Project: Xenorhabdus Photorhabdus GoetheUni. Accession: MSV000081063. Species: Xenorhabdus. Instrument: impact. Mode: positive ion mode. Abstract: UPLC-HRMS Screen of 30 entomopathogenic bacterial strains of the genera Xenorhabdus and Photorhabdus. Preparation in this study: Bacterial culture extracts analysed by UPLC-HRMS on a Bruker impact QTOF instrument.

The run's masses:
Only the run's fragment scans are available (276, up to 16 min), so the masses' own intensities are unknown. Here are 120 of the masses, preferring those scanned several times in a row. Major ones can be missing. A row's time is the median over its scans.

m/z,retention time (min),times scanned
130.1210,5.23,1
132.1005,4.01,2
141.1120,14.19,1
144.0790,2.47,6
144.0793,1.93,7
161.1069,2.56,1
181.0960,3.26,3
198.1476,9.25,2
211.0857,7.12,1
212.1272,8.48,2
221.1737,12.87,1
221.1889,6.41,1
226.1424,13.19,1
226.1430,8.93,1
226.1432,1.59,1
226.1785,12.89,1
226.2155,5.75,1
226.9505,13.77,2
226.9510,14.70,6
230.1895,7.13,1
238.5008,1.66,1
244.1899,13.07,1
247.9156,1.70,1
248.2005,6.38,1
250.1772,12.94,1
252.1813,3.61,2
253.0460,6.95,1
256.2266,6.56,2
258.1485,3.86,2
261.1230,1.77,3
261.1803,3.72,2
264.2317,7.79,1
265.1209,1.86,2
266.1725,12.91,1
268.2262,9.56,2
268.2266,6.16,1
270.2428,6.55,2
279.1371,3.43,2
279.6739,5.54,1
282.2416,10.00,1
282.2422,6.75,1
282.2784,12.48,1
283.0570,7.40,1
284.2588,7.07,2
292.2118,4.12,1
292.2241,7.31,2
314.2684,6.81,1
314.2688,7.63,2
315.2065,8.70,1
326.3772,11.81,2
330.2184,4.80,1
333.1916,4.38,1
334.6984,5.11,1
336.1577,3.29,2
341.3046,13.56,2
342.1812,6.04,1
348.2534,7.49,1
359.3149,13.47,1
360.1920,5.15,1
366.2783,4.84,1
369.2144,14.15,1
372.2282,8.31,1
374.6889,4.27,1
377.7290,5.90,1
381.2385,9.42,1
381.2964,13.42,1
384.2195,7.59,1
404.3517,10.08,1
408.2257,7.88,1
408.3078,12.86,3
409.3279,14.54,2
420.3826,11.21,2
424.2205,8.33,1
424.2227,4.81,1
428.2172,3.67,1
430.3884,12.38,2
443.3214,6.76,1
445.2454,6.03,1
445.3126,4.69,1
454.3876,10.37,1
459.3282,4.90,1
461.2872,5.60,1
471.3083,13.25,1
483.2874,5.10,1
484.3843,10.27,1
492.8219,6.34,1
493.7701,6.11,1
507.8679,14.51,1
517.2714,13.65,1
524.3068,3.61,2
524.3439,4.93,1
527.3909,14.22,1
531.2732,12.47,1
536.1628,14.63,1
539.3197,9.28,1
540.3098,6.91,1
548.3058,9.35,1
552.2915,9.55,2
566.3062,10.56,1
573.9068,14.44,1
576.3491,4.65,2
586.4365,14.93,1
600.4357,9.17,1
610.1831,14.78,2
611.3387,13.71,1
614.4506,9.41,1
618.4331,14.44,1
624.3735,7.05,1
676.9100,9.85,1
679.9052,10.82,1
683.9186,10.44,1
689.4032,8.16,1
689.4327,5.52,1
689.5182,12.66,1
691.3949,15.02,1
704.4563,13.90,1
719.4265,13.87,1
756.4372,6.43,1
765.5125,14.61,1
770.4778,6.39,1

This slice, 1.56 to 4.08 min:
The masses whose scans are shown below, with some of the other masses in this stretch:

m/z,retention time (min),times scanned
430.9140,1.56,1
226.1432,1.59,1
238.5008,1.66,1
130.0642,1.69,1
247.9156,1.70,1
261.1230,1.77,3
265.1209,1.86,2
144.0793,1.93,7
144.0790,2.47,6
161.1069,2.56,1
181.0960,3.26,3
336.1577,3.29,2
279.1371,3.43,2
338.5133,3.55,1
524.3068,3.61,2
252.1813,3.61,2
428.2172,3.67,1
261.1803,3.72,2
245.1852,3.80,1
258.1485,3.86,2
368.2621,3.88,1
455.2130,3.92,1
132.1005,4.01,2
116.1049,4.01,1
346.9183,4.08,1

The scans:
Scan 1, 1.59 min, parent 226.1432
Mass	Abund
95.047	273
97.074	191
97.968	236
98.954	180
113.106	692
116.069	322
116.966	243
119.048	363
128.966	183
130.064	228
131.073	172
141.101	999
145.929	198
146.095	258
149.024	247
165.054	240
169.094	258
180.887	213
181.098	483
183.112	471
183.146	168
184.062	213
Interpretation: Best ion formula, uncertain: C12H20NO3+. A better scan would help confirm this. Much of the strong signal is not assigned to this ion.

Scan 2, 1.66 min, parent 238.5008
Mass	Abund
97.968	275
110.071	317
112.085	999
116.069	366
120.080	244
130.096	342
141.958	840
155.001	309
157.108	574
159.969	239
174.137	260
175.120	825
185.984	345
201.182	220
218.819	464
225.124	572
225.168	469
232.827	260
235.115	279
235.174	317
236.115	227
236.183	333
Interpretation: No formula scored well. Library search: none.

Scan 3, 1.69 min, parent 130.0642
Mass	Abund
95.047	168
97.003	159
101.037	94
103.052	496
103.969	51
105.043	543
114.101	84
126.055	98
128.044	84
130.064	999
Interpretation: Composition C9H8N+; not identified further.

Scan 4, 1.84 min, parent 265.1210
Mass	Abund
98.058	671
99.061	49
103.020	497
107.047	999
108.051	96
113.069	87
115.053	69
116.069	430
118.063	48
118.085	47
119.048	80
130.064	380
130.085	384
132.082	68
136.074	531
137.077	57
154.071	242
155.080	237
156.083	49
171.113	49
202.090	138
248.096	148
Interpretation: Ion C10H21N2O4S+, likely [M+H]+ of C10H20N2O4S; structure open. Class: Carboxylic acids and derivatives.
Peak assignments: 155.080 C7H11N2O2+; 136.074 C8H10NO+; 132.082 C6H14NS+; 130.085 C6H12NO2+; 130.064 C9H8N+; 119.048 C8H7O+; 118.085 C5H12NO2+; 118.063 C8H8N+; 116.069 C5H10NO2+; 115.053 C9H7+; 113.069 C5H9N2O+; 107.047 C7H7O+; 103.020 C4H7OS+; 98.058 C5H8NO+

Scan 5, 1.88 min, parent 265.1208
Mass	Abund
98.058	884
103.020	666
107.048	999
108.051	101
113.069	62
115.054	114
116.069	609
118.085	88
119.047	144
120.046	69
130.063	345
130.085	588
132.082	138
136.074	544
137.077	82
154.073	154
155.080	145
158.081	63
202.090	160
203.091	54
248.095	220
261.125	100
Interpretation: Ion C10H21N2O4S+, likely [M+H]+ of C10H20N2O4S; structure open.
Peak assignments: 248.095 C10H18NO4S+; 158.081 C7H12NO3+; 155.080 C7H11N2O2+; 136.074 C8H10NO+; 132.082 C6H14NS+; 130.085 C6H12NO2+; 130.063 C9H8N+; 120.046 C4H10NOS+; 119.047 C8H7O+; 118.085 C5H12NO2+; 116.069 C5H10NO2+; 115.054 C9H7+; 113.069 C5H9N2O+; 107.048 C7H7O+; 103.020 C4H7OS+; 98.058 C5H8NO+

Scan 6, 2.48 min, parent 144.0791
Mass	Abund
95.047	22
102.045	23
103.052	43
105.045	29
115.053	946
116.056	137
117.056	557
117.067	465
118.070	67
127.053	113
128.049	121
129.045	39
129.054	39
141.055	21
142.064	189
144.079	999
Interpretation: Composition C10H10N+; not identified further. Class: Indoles and derivatives.
Peak assignments: 144.079 C10H10N+ precursor; 128.049 C9H6N+; 127.053 C10H7+; 117.067 C9H9+; 115.053 C9H7+; 103.052 C8H7+

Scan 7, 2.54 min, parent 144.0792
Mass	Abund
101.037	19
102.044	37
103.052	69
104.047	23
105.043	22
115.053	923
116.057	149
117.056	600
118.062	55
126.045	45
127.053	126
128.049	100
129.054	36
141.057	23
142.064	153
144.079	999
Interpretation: Composition C10H10N+; not identified further.
Peak assignments: 144.079 C10H10N+ precursor; 128.049 C9H6N+; 127.053 C10H7+; 115.053 C9H7+; 103.052 C8H7+

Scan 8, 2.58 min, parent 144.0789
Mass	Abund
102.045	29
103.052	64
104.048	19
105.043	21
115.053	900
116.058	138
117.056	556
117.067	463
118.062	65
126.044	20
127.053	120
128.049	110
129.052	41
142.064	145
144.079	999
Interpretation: Composition C10H10N+; not identified further.
Peak assignments: 144.079 C10H10N+ precursor; 128.049 C9H6N+; 127.053 C10H7+; 117.067 C9H9+; 115.053 C9H7+; 103.052 C8H7+

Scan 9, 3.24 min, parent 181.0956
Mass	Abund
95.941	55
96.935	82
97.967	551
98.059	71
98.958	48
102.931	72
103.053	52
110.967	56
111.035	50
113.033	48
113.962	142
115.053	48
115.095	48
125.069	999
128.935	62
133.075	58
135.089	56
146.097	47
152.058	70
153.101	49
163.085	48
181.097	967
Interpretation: Best ion formula, uncertain: C9H13N2O2+. A better scan would help confirm this.
Peak assignments: 181.097 C9H13N2O2+ precursor; 163.085 C9H11N2O+; 153.101 C8H13N2O+; 135.089 C8H11N2+; 133.075 C8H9N2+; 125.069 C6H9N2O+; 113.033 C4H5N2O2+; 103.053 C8H7+; 98.059 C5H8NO+

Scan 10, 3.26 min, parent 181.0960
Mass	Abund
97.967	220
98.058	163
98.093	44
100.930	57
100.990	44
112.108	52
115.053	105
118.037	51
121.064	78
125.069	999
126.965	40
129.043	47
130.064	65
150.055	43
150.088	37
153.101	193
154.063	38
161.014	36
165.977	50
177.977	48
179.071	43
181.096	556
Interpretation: Best ion formula, uncertain: C9H13N2O2+.
Peak assignments: 181.096 C9H13N2O2+ precursor; 153.101 C8H13N2O+; 150.055 C8H8NO2+; 129.043 C8H5N2+; 125.069 C6H9N2O+; 121.064 C8H9O+; 98.058 C5H8NO+

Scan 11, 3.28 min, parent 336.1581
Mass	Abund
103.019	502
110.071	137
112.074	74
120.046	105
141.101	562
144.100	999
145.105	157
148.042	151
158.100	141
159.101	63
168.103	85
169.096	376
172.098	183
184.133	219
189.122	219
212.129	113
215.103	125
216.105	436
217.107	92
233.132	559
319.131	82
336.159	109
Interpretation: Ranked ion formulas (unconfirmed): C13H26N3O5S+ 0.30. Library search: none.

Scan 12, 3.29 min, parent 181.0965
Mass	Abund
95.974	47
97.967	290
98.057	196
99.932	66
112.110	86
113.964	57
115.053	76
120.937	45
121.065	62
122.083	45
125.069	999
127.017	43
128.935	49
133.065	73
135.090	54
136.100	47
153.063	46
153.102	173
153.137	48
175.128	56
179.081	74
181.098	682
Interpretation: Mass differences fit CO to 153.102. Ranked ion formulas (unconfirmed): C9H13N2O2+ 0.80. If right, neutral C9H12N2O2, [M+H]+. Under C9H13N2O2+: fragment formulas: 153.102 C8H13N2O+, 153.063 C7H9N2O2+, 135.090 C8H11N2+, 125.069 C6H9N2O+, 121.065 C8H9O+, 98.057 C5H8NO+. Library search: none.

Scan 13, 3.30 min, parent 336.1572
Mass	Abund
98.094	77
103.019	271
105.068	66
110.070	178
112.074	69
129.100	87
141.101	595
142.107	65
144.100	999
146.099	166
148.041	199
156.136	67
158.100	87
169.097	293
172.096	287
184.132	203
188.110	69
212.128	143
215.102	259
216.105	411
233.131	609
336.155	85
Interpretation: Ranked ion formulas (unconfirmed): C13H26N3O5S+ 0.51. If right, neutral C13H25N3O5S, [M+H]+. Under C13H26N3O5S+: assigned product ions: 233.131 C10H21N2O2S+, 216.105 C10H18NO2S+, 215.102 C9H15N2O4+, 212.128 C11H18NO3+, 188.110 C9H18NOS+, 184.132 C10H18NO2+, 172.096 C8H14NO3+, 169.097 C8H13N2O2+, 158.100 C8H16NS+, 156.136 C9H18NO+, 148.041 C5H10NO2S+, 146.099 C7H16NS+, 144.100 C7H14NO2+, 141.101 C7H13N2O+, 129.100 C6H13N2O+, 112.074 C6H10NO+, 110.070 C5H8N3+, 105.068 C8H9+, 103.019 C4H7OS+, 98.094 C6H12N+. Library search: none.

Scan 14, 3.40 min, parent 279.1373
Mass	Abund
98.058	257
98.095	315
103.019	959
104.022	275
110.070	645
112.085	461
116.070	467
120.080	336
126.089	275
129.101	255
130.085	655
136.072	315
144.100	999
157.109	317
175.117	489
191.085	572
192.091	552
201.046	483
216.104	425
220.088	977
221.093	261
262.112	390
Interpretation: Best ion formula, uncertain: C11H23N2O4S+. A better scan would help confirm this.
Peak assignments: 216.104 C10H18NO2S+; 191.085 C7H15N2O2S+; 144.100 C7H14NO2+; 130.085 C6H12NO2+; 129.101 C6H13N2O+; 126.089 C7H12NO+; 120.080 C8H10N+; 116.070 C5H10NO2+; 103.019 C4H7OS+; 98.095 C6H12N+; 98.058 C5H8NO+

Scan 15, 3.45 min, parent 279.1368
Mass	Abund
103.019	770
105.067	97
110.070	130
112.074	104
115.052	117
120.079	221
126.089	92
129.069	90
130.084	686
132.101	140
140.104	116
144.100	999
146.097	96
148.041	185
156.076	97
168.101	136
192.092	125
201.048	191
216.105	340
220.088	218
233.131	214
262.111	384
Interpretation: Best ion formula, uncertain: C11H23N2O4S+. A better scan would help confirm this.
Peak assignments: 233.131 C10H21N2O2S+; 216.105 C10H18NO2S+; 168.101 C9H14NO2+; 148.041 C5H10NO2S+; 144.100 C7H14NO2+; 140.104 C8H14NO+; 132.101 C6H14NO2+; 130.084 C6H12NO2+; 129.069 C10H9+; 126.089 C7H12NO+; 120.079 C8H10N+; 115.052 C9H7+; 112.074 C6H10NO+; 105.067 C8H9+

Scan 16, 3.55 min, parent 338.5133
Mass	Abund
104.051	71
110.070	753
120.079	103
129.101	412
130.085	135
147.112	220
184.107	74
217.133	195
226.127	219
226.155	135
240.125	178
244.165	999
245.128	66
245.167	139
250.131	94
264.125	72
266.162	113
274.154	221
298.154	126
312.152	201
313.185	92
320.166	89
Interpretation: No formula scored well. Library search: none.

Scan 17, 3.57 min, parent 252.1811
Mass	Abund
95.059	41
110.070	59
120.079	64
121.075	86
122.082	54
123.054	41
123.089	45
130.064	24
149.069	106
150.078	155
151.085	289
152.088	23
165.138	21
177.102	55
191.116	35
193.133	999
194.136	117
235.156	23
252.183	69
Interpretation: No formula scored well. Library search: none.

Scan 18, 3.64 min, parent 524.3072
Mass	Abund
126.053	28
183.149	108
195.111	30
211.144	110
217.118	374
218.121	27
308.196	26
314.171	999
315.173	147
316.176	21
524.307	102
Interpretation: Ion C25H42N5O7+, likely [M+H]+ of C25H41N5O7; structure open. Class: Polypeptides.
Chance of each structure for C25H41N5O7 [M+H]+: 0.16 CCC(C)C(NC(=O)C1CCCN1)C(=O)N1CCCC1C(=O)N1CCCC1C(=O)NC(C(=O)O)C(C)O (in silico); 0.08 CC(C)CC(NC(=O)C1CCCN1)C(=O)N1CCCC1C(=O)N1CCCC1C(=O)NC(C(=O)O)C(C)O (in silico); 0.76 something else
Peak assignments: 524.307 C25H42N5O7+ precursor; 183.149 C10H19N2O+

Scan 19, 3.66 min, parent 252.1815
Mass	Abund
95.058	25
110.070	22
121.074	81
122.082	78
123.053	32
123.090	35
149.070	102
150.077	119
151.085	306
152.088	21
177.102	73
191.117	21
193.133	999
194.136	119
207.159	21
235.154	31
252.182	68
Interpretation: No formula scored well. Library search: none.

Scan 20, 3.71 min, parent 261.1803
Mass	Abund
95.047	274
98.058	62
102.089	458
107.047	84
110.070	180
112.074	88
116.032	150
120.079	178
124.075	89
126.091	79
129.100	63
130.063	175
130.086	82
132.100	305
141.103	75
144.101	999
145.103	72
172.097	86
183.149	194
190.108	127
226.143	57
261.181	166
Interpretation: Ion C12H25N2O4+, likely [M+H]+ of C12H24N2O4; structure open. Class: Carboxylic acids and derivatives.
Peak assignments: 261.181 C12H25N2O4+ precursor; 226.143 C12H20NO3+; 183.149 C10H19N2O+; 144.101 C7H14NO2+; 132.100 C6H14NO2+; 130.086 C6H12NO2+; 130.063 C9H8N+; 129.100 C6H13N2O+; 126.091 C7H12NO+; 124.075 C7H10NO+; 120.079 C8H10N+; 116.032 C4H6NO3+; 112.074 C6H10NO+; 107.047 C7H7O+; 102.089 C5H12NO+; 98.058 C5H8NO+; 95.047 C6H7O+

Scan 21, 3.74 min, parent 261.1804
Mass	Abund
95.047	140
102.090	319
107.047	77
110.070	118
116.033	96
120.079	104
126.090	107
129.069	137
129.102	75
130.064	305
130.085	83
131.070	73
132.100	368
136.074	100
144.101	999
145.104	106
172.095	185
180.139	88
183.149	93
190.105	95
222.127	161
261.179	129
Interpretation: Ion C12H25N2O4+, likely [M+H]+ of C12H24N2O4; structure open. Class: Carboxylic acids and derivatives.
Peak assignments: 261.179 C12H25N2O4+ precursor; 190.105 C8H16NO4+; 183.149 C10H19N2O+; 172.095 C8H14NO3+; 144.101 C7H14NO2+; 136.074 C8H10NO+; 132.100 C6H14NO2+; 130.085 C6H12NO2+; 130.064 C9H8N+; 129.102 C6H13N2O+; 129.069 C10H9+; 126.090 C7H12NO+; 120.079 C8H10N+; 116.033 C4H6NO3+; 107.047 C7H7O+; 102.090 C5H12NO+; 95.047 C6H7O+

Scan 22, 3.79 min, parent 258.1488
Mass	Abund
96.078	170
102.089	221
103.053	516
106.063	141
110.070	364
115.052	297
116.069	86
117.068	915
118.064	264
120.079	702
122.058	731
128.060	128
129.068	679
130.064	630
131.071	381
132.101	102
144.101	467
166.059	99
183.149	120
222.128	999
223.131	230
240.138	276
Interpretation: Ion C16H20NO2+, likely [M+H]+ of C16H19NO2; structure open.
Chance of each structure for C16H19NO2 [M+H]+: 0.38 2-[[(2R)-2-hydroxy-2-phenylethyl]amino]-1-phenylethanol, OC(CNCC(O)c1ccccc1)c1ccccc1; 0.04 2-(2-phenoxyethylamino)-1-phenylethanol, OC(CNCCOc1ccccc1)c1ccccc1; 0.58 something else
Peak assignments: 240.138 C16H18NO+; 222.128 C16H16N+; 144.101 C7H14NO2+; 132.101 C6H14NO2+; 130.064 C9H8N+; 129.068 C10H9+; 122.058 C7H8NO+; 120.079 C8H10N+; 118.064 C8H8N+; 117.068 C9H9+; 116.069 C5H10NO2+; 115.052 C9H7+; 106.063 C7H8N+; 103.053 C8H7+; 102.089 C5H12NO+; 96.078 C6H10N+

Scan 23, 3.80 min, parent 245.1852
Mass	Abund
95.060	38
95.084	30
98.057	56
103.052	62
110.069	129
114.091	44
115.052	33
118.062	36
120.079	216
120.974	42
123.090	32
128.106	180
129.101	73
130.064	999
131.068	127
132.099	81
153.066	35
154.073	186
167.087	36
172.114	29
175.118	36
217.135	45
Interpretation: Ion C12H25N2O3+, likely [M+H]+ of C12H24N2O3; structure open.
Peak assignments: 132.099 C6H14NO2+; 130.064 C9H8N+; 129.101 C6H13N2O+; 128.106 C7H14NO+; 120.079 C8H10N+; 114.091 C6H12NO+; 103.052 C8H7+

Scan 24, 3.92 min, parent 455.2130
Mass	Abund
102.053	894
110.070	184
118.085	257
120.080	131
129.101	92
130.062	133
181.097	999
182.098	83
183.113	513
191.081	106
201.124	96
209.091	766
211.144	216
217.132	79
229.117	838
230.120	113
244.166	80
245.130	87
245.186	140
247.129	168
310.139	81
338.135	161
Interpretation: Composition C20H31N4O8+; not identified further.
Peak assignments: 229.117 C10H17N2O4+; 217.132 C13H17N2O+; 209.091 C10H13N2O3+; 191.081 C10H11N2O2+; 183.113 C14H15+; 181.097 C9H13N2O2+; 130.062 C9H8N+; 129.101 C6H13N2O+; 120.080 C8H10N+; 118.085 C5H12NO2+; 110.070 C5H8N3+; 102.053 C4H8NO2+

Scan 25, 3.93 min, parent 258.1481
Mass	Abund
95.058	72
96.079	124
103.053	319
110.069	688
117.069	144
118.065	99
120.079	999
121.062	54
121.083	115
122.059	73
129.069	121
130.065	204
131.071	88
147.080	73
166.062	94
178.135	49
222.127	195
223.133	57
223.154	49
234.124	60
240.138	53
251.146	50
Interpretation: Best ion formula, uncertain: C16H20NO2+.
Peak assignments: 240.138 C16H18NO+; 222.127 C16H16N+; 147.080 C10H11O+; 130.065 C9H8N+; 129.069 C10H9+; 122.059 C7H8NO+; 121.062 C8H9O+; 120.079 C8H10N+; 118.065 C8H8N+; 117.069 C9H9+; 103.053 C8H7+; 96.079 C6H10N+

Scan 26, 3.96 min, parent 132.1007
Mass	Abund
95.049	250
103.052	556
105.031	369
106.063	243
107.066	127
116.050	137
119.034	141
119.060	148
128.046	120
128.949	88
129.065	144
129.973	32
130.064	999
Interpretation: Best ion formula, uncertain: C6H14NO2+. Much of the strong signal is not assigned to this ion.

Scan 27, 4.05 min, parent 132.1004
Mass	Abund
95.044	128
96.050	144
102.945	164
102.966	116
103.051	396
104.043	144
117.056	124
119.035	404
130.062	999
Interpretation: Best ion formula, uncertain: C6H14NO2+. Much of the strong signal is not assigned to this ion.

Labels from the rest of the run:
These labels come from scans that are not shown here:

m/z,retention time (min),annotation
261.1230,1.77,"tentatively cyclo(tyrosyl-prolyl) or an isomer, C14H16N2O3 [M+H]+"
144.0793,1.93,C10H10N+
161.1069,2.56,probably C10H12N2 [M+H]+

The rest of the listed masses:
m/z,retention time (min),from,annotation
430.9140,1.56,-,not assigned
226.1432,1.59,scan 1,tentatively C12H20NO3+ (the spectrum may be mixed)
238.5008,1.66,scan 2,not assigned
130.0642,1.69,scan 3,probably C9H8N+
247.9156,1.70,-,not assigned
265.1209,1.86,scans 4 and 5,probably C10H20N2O4S [M+H]+
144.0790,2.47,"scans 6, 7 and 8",C10H10N+
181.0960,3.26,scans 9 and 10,tentatively C9H13N2O2+
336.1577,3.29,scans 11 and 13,not assigned
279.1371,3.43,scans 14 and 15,tentatively C11H23N2O4S+
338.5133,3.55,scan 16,not assigned
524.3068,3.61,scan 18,probably C25H41N5O7 [M+H]+
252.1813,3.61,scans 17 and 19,not assigned
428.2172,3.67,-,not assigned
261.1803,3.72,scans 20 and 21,probably C12H24N2O4 [M+H]+
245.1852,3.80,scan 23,probably C12H24N2O3 [M+H]+
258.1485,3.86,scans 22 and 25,probably C16H19NO2 [M+H]+
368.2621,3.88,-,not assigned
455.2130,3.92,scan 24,C20H31N4O8+
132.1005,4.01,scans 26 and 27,tentatively C6H14NO2+ (the spectrum may be mixed)
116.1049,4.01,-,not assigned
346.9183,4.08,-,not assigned